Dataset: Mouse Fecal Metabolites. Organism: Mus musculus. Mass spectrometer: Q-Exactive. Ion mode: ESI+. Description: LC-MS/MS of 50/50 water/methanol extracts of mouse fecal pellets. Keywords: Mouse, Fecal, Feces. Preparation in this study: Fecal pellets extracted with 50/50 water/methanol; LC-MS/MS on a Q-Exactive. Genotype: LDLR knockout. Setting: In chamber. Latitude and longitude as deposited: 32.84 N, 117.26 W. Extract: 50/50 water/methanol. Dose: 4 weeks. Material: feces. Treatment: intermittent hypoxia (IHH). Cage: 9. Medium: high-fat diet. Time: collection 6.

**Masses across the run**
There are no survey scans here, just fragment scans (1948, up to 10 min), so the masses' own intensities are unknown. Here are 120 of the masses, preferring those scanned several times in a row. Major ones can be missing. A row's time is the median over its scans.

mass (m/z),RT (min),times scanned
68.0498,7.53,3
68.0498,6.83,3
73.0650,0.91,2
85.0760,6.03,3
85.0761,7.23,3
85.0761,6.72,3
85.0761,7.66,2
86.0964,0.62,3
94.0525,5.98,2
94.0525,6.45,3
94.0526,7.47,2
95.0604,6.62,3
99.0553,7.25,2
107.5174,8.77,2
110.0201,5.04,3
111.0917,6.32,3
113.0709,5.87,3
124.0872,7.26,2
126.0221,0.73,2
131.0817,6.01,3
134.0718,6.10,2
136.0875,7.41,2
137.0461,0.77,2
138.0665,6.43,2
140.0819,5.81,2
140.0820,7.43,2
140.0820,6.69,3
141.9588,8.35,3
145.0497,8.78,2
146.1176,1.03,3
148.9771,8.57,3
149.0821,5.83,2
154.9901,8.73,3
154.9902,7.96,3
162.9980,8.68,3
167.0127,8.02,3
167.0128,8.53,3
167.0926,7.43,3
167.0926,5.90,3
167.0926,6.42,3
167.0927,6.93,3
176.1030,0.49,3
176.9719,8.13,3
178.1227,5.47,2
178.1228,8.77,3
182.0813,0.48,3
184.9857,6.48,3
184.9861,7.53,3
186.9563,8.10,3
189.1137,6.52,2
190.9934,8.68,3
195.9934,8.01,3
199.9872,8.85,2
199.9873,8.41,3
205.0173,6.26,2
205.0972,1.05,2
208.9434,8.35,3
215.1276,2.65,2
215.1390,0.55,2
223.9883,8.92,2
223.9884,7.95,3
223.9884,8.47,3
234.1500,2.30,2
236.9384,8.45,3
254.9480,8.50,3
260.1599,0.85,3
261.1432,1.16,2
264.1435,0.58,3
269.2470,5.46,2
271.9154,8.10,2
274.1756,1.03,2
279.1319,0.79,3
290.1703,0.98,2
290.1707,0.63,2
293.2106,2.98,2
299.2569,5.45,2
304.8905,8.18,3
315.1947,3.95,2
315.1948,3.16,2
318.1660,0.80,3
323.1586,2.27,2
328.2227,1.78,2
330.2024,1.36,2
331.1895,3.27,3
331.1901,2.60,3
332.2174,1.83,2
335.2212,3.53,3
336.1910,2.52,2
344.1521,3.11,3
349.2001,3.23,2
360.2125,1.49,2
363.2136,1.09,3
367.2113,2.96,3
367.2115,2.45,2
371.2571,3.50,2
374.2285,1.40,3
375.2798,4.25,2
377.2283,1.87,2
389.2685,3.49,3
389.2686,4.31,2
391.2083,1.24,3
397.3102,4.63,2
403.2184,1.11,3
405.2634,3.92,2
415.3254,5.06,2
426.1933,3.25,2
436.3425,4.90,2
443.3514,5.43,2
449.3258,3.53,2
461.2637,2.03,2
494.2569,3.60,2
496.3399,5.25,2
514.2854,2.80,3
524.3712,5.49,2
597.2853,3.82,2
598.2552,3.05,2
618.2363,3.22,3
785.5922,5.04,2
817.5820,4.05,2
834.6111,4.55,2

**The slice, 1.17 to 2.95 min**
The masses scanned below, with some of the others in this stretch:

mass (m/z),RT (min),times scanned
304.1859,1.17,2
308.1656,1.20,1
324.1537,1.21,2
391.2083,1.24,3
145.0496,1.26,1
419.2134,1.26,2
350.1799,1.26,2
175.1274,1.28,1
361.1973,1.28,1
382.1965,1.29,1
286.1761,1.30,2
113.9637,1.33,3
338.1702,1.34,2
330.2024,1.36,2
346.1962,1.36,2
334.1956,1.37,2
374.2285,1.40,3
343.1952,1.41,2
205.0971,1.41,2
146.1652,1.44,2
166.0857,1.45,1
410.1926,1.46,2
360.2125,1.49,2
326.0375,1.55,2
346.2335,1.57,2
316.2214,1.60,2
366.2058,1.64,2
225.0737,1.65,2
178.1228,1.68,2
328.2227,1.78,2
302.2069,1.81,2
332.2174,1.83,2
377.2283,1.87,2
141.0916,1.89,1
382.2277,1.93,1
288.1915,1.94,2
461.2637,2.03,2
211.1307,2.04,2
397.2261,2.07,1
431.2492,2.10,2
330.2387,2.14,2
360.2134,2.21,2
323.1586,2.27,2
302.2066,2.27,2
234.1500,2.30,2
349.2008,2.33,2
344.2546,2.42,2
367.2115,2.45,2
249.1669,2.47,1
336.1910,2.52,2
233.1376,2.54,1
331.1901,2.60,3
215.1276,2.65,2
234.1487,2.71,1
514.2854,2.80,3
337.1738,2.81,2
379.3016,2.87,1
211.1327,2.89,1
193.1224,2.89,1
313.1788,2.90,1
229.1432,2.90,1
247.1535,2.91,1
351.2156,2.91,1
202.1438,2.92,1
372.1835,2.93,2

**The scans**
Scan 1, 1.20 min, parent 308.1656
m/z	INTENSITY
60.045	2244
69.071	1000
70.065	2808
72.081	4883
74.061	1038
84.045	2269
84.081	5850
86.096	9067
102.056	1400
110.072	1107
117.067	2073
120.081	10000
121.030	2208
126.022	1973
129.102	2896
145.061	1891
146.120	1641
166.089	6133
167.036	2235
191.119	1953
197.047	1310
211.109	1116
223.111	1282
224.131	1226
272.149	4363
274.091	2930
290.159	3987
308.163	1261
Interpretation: Candidate ion formulas, none certain: C12H26N3O4S+ 0.17. Fragments with one fitting formula: 120.081 C8H10N+, 102.056 C4H8NO2+, 86.096 C5H12N+, 84.081 C5H10N+, 84.045 C4H6NO+, 74.061 C3H8NO+, 72.081 C4H10N+, 70.065 C4H8N+, 69.071 C5H9+, 60.045 C2H6NO+.

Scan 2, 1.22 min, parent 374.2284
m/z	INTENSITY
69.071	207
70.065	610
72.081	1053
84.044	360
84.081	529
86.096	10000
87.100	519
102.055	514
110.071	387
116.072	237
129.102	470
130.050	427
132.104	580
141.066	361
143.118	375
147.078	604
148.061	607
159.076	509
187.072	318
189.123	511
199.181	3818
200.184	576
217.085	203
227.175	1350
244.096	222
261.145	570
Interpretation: Likely formula C17H31N3O6 ([M+H]+, ion C17H32N3O6+).
Candidates for C17H31N3O6 [M+H]+, with the chance of each:
  Leu-Leu-Glu, CC(C)CC(N)C(=O)NC(CC(C)C)C(=O)NC(CCC(=O)O)C(=O)O: 0.11
  Ile-Leu-Glu, CCC(C)C(N)C(=O)NC(CC(C)C)C(=O)NC(CCC(=O)O)C(=O)O: 0.06
  Ile-Ile-Glu, CCC(C)C(N)C(=O)NC(C(=O)NC(CCC(=O)O)C(=O)O)C(C)CC: 0.04
  not listed: 0.79
Fragment ions:
  70.065: C4H8N+
  72.081: C4H10N+
  84.081: C5H10N+
  86.096: C5H12N+
  102.055: C4H8NO2+
  129.102: C6H13N2O+
  130.050: C5H8NO3+
  148.061: C5H10NO4+
  159.076: C6H11N2O3+
  189.123: C8H17N2O3+
  199.181: C11H23N2O+
  227.175: C12H23N2O2+
  261.145: C11H21N2O5+

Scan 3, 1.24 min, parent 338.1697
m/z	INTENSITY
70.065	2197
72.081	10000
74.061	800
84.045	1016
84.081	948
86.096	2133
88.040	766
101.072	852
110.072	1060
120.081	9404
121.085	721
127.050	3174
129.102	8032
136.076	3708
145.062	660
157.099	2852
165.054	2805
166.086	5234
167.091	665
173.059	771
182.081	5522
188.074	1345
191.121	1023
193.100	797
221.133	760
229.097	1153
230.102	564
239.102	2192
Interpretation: Tentatively Val-Gly-Tyr, CC(C)C(N)C(=O)NCC(=O)NC(Cc1ccc(O)cc1)C(=O)O or a related isomer (C16H23N3O5, [M+H]+).
Candidates for C16H23N3O5 [M+H]+, with the chance of each:
  Val-Gly-Tyr, CC(C)C(N)C(=O)NCC(=O)NC(Cc1ccc(O)cc1)C(=O)O: 0.34
  Gly-Val-Tyr, CC(C)C(NC(=O)CN)C(=O)NC(Cc1ccc(O)cc1)C(=O)O: 0.08
  not listed: 0.58
Fragment ions:
  70.065: C4H8N+
  72.081: C4H10N+
  74.061: C3H8NO+
  84.045: C4H6NO+
  84.081: C5H10N+
  86.096: C5H12N+
  88.040: C3H6NO2+
  101.072: C4H9N2O+
  120.081: C8H10N+
  127.050: C5H7N2O2+
  129.102: C6H13N2O+
  136.076: C8H10NO+
  165.054: C9H9O3+
  166.086: C9H12NO2+
  182.081: C9H12NO3+
  229.097: C13H13N2O2+
  239.102: C11H15N2O4+

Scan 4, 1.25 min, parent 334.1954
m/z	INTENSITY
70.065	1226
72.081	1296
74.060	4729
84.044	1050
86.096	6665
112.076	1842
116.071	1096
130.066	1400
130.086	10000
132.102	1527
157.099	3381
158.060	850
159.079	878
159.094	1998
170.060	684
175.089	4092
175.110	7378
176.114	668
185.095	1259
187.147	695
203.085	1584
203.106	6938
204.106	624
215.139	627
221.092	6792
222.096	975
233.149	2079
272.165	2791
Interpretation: Tentatively Thr-Thr-Leu, CC(C)CC(NC(=O)C(NC(=O)C(N)C(C)O)C(C)O)C(=O)O or a related isomer (C14H27N3O6, [M+H]+).
Candidates for C14H27N3O6 [M+H]+, with the chance of each:
  Thr-Thr-Leu, CC(C)CC(NC(=O)C(NC(=O)C(N)C(C)O)C(C)O)C(=O)O: 0.19
  Thr-Thr-Ile, CCC(C)C(NC(=O)C(NC(=O)C(N)C(C)O)C(C)O)C(=O)O: 0.07
  not listed: 0.74
Fragment ions:
  70.065: C4H8N+
  72.081: C4H10N+
  74.060: C3H8NO+
  84.044: C4H6NO+
  86.096: C5H12N+
  112.076: C6H10NO+
  116.071: C5H10NO2+
  130.066: C9H8N+
  130.086: C6H12NO2+
  132.102: C6H14NO2+
  158.060: C10H8NO+
  170.060: C11H8NO+
  175.110: C10H13N3+•
  203.106: C13H15O2+
  215.139: C10H19N2O3+
  221.092: C11H13N2O3+
  233.149: C10H21N2O4+

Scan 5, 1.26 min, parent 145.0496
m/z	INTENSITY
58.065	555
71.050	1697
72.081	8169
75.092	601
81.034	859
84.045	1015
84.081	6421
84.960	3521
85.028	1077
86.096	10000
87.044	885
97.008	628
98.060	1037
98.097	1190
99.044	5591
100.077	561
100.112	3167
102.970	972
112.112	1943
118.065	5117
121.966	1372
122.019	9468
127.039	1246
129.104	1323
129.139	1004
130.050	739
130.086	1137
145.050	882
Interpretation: Neutral losses: H2O to 127.039, CH2O2 to 99.044, C2H4O2 to 85.028, C2H2O3 to 71.050. Fragments with one fitting formula: 87.044 C4H7O2+, 85.028 C4H5O2+, 84.045 C4H6NO+, 71.050 C4H7O+.

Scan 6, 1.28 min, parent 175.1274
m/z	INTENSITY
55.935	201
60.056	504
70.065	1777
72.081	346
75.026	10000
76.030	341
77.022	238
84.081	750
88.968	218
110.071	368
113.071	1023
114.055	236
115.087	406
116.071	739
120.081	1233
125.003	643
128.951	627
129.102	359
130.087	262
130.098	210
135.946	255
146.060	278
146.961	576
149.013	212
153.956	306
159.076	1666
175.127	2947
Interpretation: Tentative composition C8H19N2S+.
Fragment ions:
  70.065: C4H8N+
  75.026: C3H7S+
  84.081: C5H10N+
  175.127: C8H19N2S+ precursor

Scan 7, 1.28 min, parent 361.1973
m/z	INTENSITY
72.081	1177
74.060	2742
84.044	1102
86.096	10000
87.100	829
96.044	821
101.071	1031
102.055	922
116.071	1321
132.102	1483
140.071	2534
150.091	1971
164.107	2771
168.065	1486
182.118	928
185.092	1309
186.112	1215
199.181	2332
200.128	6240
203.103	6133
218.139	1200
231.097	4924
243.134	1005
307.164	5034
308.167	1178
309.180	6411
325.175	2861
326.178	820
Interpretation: Likely formula C16H28N2O7 ([M+H]+, ion C16H29N2O7+).
Fragment ions:
  72.081: C4H10N+
  74.060: C3H8NO+
  84.044: C4H6NO+
  86.096: C5H12N+
  96.044: C5H6NO+
  101.071: C4H9N2O+
  102.055: C4H8NO2+
  116.071: C5H10NO2+
  132.102: C6H14NO2+
  140.071: C7H10NO2+
  150.091: C9H12NO+
  164.107: C10H14NO+
  168.065: C8H10NO3+
  182.118: C10H16NO2+
  185.092: C8H13N2O3+
  186.112: C9H16NO3+
  199.181: C11H23N2O+
  200.128: C10H18NO3+
  203.103: C8H15N2O4+
  218.139: C10H20NO4+
  231.097: C9H15N2O5+
  243.134: C11H19N2O4+
  307.164: C16H23N2O4+
  325.175: C16H25N2O5+

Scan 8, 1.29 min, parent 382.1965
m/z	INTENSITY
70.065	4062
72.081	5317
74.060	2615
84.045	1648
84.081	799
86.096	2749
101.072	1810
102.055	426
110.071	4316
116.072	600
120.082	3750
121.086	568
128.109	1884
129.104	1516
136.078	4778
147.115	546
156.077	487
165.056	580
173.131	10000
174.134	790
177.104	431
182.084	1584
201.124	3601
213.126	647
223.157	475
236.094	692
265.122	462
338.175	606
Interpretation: Ion formula C18H28N3O6+; adduct and structure open.
Fragment ions:
  70.065: C4H8N+
  72.081: C4H10N+
  74.060: C3H8NO+
  84.045: C4H6NO+
  84.081: C5H10N+
  86.096: C5H12N+
  102.055: C4H8NO2+
  110.071: C5H8N3+
  116.072: C5H10NO2+
  156.077: C6H10N3O2+
  182.084: C12H10N2+•
  201.124: C9H17N2O3+

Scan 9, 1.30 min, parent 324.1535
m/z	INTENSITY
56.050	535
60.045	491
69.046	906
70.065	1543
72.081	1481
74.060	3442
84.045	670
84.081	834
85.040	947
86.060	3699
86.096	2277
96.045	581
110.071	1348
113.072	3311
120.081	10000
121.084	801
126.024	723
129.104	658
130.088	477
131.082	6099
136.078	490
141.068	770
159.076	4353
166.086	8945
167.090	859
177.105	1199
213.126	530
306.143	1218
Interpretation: Tentatively Gly-Thr-Phe, CC(O)C(NC(=O)CN)C(=O)NC(Cc1ccccc1)C(=O)O or a related isomer (C15H21N3O5, [M+H]+). Likely class: Carboxylic acids and derivatives.
Fragment ions:
  56.050: C3H6N+
  60.045: C2H6NO+
  69.046: C3H5N2+
  70.065: C4H8N+
  72.081: C4H10N+
  74.060: C3H8NO+
  84.045: C4H6NO+
  84.081: C5H10N+
  85.040: C3H5N2O+
  86.060: C4H8NO+
  86.096: C5H12N+
  96.045: C5H6NO+
  110.071: C5H8N3+
  120.081: C8H10N+
  131.082: C5H11N2O2+
  159.076: C6H11N2O3+
  166.086: C9H12NO2+
  306.143: C15H20N3O4+

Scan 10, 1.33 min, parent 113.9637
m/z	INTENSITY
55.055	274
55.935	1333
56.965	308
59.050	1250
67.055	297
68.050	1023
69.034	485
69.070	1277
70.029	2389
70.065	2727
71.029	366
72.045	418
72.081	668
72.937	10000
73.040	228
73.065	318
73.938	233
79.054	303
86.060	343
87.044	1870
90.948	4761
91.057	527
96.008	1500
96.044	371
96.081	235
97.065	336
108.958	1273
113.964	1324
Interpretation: Likely iron adduct ion: FeC2H4NO+.

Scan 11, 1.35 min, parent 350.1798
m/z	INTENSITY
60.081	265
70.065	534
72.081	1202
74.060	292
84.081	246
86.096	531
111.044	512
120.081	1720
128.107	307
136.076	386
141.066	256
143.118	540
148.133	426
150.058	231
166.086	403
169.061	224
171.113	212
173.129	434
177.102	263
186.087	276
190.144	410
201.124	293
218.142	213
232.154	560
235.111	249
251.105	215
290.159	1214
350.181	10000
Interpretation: Tentative composition C15H28NO8+.
Fragment ions:
  60.081: C3H10N+
  70.065: C4H8N+
  72.081: C4H10N+
  74.060: C3H8NO+
  84.081: C5H10N+
  86.096: C5H12N+
  111.044: C6H7O2+
  120.081: C8H10N+
  128.107: C7H14NO+
  136.076: C8H10NO+
  148.133: C7H18NO2+
  166.086: C9H12NO2+
  190.144: C9H20NO3+
  232.154: C11H22NO4+
  290.159: C13H24NO6+
  350.181: C15H28NO8+ precursor

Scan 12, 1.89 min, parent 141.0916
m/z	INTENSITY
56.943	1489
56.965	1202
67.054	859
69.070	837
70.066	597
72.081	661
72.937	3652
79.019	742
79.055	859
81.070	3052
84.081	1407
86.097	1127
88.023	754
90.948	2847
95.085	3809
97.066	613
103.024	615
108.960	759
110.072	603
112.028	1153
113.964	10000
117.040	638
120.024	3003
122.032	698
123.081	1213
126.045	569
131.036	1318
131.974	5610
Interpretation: Neutral losses: H2O to 123.081, CH2O2 to 95.085, C2H4O2 to 81.070. Fragments with one fitting formula: 97.066 C6H9O+, 95.085 C7H11+, 84.081 C5H10N+, 81.070 C6H9+, 79.055 C6H7+, 72.081 C4H10N+, 70.066 C4H8N+, 69.070 C5H9+, 67.054 C5H7+.

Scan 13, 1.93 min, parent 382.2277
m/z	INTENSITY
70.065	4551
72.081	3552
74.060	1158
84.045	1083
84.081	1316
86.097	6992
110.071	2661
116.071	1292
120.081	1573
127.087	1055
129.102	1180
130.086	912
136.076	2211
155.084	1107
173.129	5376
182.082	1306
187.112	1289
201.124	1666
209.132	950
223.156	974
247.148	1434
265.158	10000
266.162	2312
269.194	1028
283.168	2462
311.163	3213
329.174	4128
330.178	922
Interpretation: Fragments with one fitting formula: 120.081 C8H10N+, 116.071 C5H10NO2+, 86.097 C5H12N+, 84.081 C5H10N+, 84.045 C4H6NO+, 74.060 C3H8NO+, 72.081 C4H10N+, 70.065 C4H8N+.

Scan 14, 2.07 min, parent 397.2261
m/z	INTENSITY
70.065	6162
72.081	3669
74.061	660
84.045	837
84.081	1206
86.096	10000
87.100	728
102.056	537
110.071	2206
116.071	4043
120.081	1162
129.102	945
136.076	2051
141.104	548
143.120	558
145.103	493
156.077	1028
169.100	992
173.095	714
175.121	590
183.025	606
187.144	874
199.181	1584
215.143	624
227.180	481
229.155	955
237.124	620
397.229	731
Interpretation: Fragments with one fitting formula: 120.081 C8H10N+, 116.071 C5H10NO2+, 86.096 C5H12N+, 84.081 C5H10N+, 84.045 C4H6NO+, 74.061 C3H8NO+, 72.081 C4H10N+, 70.065 C4H8N+.

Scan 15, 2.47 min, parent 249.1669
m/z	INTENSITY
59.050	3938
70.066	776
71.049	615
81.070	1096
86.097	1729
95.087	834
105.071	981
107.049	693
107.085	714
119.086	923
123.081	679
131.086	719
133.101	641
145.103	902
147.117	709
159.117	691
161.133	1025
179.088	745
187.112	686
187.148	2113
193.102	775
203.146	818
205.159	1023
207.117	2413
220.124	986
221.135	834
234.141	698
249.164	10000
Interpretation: Neutral losses: C2H4 to 221.135. Fragments with one fitting formula: 161.133 C12H17+, 159.117 C12H15+, 147.117 C11H15+, 133.101 C10H13+, 131.086 C10H11+, 119.086 C9H11+, 107.085 C8H11+, 95.087 C7H11+, 81.070 C6H9+.

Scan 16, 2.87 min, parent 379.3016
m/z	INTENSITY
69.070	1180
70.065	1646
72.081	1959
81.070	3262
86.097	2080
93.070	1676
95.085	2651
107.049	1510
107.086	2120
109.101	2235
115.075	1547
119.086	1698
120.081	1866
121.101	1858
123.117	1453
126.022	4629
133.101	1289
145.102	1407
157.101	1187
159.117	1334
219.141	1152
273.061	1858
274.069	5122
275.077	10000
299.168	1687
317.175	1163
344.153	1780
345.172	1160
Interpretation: Fragments with one fitting formula: 159.117 C12H15+, 157.101 C12H13+, 145.102 C11H13+, 133.101 C10H13+, 123.117 C9H15+, 121.101 C9H13+, 120.081 C8H10N+, 119.086 C9H11+, 109.101 C8H13+, 107.086 C8H11+, 95.085 C7H11+, 93.070 C7H9+, 86.097 C5H12N+, 81.070 C6H9+, 72.081 C4H10N+, 70.065 C4H8N+, 69.070 C5H9+.

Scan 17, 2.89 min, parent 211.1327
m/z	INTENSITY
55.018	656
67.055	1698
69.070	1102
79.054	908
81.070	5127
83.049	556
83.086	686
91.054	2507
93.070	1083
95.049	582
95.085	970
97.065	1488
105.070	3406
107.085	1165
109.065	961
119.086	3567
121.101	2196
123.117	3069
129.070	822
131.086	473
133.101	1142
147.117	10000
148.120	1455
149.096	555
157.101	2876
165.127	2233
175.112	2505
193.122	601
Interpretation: Ion formula C12H19O3+; adduct and structure open. May be an in-source fragment.
Fragment ions:
  55.018: C3H3O+
  67.055: C5H7+
  69.070: C5H9+
  79.054: C6H7+
  81.070: C6H9+
  83.049: C5H7O+
  83.086: C6H11+
  91.054: C7H7+
  93.070: C7H9+
  95.049: C6H7O+
  95.085: C7H11+
  97.065: C6H9O+
  105.070: C8H9+
  107.085: C8H11+
  109.065: C7H9O+
  119.086: C9H11+
  121.101: C9H13+
  123.117: C9H15+
  129.070: C10H9+
  131.086: C10H11+
  133.101: C10H13+
  147.117: C11H15+
  149.096: C10H13O+
  157.101: C12H13+
  165.127: C11H17O+
  175.112: C12H15O+
  193.122: C12H17O2+

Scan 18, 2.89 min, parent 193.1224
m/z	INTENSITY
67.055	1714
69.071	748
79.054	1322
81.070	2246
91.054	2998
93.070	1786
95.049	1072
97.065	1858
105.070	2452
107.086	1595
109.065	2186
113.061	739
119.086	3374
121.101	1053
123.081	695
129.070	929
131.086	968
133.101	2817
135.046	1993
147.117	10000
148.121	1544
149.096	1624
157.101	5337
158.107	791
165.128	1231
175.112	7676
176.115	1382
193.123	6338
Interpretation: Ion formula C12H17O2+; adduct and structure open. May be an in-source fragment.
Fragment ions:
  67.055: C5H7+
  69.071: C5H9+
  79.054: C6H7+
  81.070: C6H9+
  91.054: C7H7+
  93.070: C7H9+
  95.049: C6H7O+
  97.065: C6H9O+
  105.070: C8H9+
  107.086: C8H11+
  109.065: C7H9O+
  119.086: C9H11+
  121.101: C9H13+
  123.081: C8H11O+
  129.070: C10H9+
  131.086: C10H11+
  133.101: C10H13+
  147.117: C11H15+
  149.096: C10H13O+
  157.101: C12H13+
  165.128: C11H17O+
  175.112: C12H15O+
  193.123: C12H17O2+ precursor

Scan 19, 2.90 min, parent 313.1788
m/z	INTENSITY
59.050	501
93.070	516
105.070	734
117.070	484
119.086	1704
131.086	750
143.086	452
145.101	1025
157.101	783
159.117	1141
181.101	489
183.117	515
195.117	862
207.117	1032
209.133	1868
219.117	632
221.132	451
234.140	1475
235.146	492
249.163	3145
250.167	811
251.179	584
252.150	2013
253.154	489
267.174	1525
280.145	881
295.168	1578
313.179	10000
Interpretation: Ion formula C20H25O3+; adduct and structure open.
Fragment ions:
  59.050: C3H7O+
  93.070: C7H9+
  105.070: C8H9+
  117.070: C9H9+
  119.086: C9H11+
  131.086: C10H11+
  143.086: C11H11+
  145.101: C11H13+
  157.101: C12H13+
  159.117: C12H15+
  181.101: C14H13+
  183.117: C14H15+
  195.117: C15H15+
  207.117: C16H15+
  209.133: C16H17+
  219.117: C17H15+
  221.132: C17H17+
  234.140: C18H18+•
  249.163: C19H21+
  251.179: C19H23+
  252.150: C18H20O+•
  267.174: C19H23O+
  280.145: C19H20O2+•
  295.168: C20H23O2+
  313.179: C20H25O3+ precursor

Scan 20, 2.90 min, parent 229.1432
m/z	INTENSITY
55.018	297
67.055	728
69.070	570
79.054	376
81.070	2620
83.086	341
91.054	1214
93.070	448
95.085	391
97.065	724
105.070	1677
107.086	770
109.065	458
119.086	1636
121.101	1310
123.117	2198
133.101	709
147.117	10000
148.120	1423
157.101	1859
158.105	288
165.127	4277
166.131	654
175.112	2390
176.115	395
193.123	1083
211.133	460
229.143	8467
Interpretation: Ion formula C12H21O4+; adduct and structure open.
Fragment ions:
  67.055: C5H7+
  69.070: C5H9+
  81.070: C6H9+
  91.054: C7H7+
  93.070: C7H9+
  97.065: C6H9O+
  105.070: C8H9+
  107.086: C8H11+
  109.065: C7H9O+
  119.086: C9H11+
  121.101: C9H13+
  123.117: C9H15+
  133.101: C10H13+
  147.117: C11H15+
  157.101: C12H13+
  165.127: C11H17O+
  175.112: C12H15O+
  193.123: C12H17O2+
  211.133: C12H19O3+
  229.143: C12H21O4+ precursor

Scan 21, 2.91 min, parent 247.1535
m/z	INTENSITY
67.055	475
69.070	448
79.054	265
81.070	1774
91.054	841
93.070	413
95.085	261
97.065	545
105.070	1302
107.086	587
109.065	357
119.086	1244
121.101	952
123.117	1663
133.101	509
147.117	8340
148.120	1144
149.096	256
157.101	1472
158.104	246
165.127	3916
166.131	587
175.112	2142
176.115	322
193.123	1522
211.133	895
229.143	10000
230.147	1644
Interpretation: Likely formula C12H22O5 ([M+H]+, ion C12H23O5+).
Candidates for C12H22O5 [M+H]+, with the chance of each:
  3-hydroxydodecanedioic acid, O=C(O)CCCCCCCCC(O)CC(=O)O: 0.43
  6-hydroxydodecanedioic acid, O=C(O)CCCCCC(O)CCCCC(=O)O: 0.08
  5-hydroxydodecanedioic acid, O=C(O)CCCCCCC(O)CCCC(=O)O: 0.05
  not listed: 0.44
Fragment ions:
  67.055: C5H7+
  69.070: C5H9+
  81.070: C6H9+
  91.054: C7H7+
  93.070: C7H9+
  97.065: C6H9O+
  105.070: C8H9+
  107.086: C8H11+
  119.086: C9H11+
  121.101: C9H13+
  123.117: C9H15+
  133.101: C10H13+
  147.117: C11H15+
  157.101: C12H13+
  165.127: C11H17O+
  175.112: C12H15O+
  193.123: C12H17O2+
  211.133: C12H19O3+
  229.143: C12H21O4+

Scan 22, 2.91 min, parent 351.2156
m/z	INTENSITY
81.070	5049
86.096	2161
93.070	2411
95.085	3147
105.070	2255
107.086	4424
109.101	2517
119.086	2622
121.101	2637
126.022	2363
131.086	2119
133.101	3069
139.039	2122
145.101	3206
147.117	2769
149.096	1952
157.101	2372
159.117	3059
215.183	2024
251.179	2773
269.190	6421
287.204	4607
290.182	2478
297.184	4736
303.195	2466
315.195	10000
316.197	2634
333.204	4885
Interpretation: Level 4: C20H31O5+.
Fragment ions:
  81.070: C6H9+
  93.070: C7H9+
  95.085: C7H11+
  105.070: C8H9+
  107.086: C8H11+
  109.101: C8H13+
  119.086: C9H11+
  121.101: C9H13+
  131.086: C10H11+
  133.101: C10H13+
  139.039: C7H7O3+
  145.101: C11H13+
  147.117: C11H15+
  149.096: C10H13O+
  157.101: C12H13+
  159.117: C12H15+
  251.179: C19H23+
  269.190: C19H25O+
  297.184: C20H25O2+
  303.195: C19H27O3+
  315.195: C20H27O3+
  333.204: C20H29O4+

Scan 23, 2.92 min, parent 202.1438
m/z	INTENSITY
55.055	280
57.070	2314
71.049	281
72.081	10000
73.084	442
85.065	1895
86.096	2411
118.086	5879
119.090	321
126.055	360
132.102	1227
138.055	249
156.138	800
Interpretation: Likely formula C10H19NO3 ([M+H]+, ion C10H20NO3+). Likely class: Carboxylic acids and derivatives.
Fragment ions:
  57.070: C4H9+
  72.081: C4H10N+
  85.065: C5H9O+
  86.096: C5H12N+
  118.086: C5H12NO2+
  132.102: C6H14NO2+
  156.138: C9H18NO+

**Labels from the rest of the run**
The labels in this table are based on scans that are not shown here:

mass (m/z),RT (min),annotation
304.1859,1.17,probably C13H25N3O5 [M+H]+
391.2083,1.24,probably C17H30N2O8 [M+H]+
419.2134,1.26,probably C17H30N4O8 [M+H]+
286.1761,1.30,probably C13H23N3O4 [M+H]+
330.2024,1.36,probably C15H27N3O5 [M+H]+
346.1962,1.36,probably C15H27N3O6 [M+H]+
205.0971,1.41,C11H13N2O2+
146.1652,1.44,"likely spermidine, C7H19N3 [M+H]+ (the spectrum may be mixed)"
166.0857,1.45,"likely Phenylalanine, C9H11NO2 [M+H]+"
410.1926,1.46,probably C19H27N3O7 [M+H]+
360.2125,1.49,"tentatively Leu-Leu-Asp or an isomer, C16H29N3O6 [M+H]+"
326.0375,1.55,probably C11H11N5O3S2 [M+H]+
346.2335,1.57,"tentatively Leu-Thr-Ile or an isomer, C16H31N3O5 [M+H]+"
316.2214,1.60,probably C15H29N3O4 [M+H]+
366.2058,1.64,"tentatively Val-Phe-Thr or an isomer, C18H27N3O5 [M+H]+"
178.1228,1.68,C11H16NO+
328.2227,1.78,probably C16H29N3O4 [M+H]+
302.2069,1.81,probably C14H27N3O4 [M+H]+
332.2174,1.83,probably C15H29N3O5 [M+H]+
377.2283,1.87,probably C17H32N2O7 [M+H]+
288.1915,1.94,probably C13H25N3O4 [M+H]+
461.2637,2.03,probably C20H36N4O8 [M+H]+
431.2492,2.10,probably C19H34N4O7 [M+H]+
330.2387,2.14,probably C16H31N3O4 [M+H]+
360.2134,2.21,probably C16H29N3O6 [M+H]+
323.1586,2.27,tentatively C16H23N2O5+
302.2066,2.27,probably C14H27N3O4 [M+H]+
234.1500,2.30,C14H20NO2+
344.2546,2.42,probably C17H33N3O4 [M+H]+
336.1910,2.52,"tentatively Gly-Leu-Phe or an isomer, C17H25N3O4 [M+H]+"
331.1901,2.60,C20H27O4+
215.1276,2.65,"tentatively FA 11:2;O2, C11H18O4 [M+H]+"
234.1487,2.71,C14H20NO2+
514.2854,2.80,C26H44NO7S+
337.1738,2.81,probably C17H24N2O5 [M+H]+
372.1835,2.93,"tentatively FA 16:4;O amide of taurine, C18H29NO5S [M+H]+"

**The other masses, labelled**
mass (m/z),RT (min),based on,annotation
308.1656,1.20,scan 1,unknown
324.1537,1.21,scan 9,"tentatively Gly-Thr-Phe or an isomer, C15H21N3O5 [M+H]+"
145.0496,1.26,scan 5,unknown
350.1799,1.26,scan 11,tentatively C15H28NO8+
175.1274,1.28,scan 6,tentatively C8H19N2S+
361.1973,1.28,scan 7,probably C16H28N2O7 [M+H]+
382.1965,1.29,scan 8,C18H28N3O6+
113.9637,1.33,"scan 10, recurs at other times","probably an iron adduct ion (perhaps background, or a peak's tail)"
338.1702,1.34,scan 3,"tentatively Val-Gly-Tyr or an isomer, C16H23N3O5 [M+H]+"
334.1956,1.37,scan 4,"tentatively Thr-Thr-Leu or an isomer, C14H27N3O6 [M+H]+"
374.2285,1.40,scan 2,probably C17H31N3O6 [M+H]+
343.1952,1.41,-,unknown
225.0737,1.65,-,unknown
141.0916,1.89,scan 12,unknown
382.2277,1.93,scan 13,unknown
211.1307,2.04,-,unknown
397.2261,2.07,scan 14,unknown
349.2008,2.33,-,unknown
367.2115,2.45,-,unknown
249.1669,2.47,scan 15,unknown
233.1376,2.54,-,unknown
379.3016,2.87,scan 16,unknown
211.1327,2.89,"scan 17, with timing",probably [M+H-2H2O]+ of the molecule that gives 247.1535 (C12H22O5)
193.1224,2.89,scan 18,C12H17O2+
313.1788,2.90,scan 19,C20H25O3+
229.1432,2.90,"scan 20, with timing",probably [M+H-H2O]+ of the molecule that gives 247.1535 (C12H22O5)
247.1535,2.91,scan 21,probably C12H22O5 [M+H]+
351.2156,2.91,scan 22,C20H31O5+
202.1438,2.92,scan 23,probably C10H19NO3 [M+H]+

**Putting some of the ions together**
- At 2.91 min, 3 masses probably come from one molecule, C12H22O5: 247.1535 [M+H]+, 229.1432 [M+H-H2O]+ and 211.1327 [M+H-2H2O]+.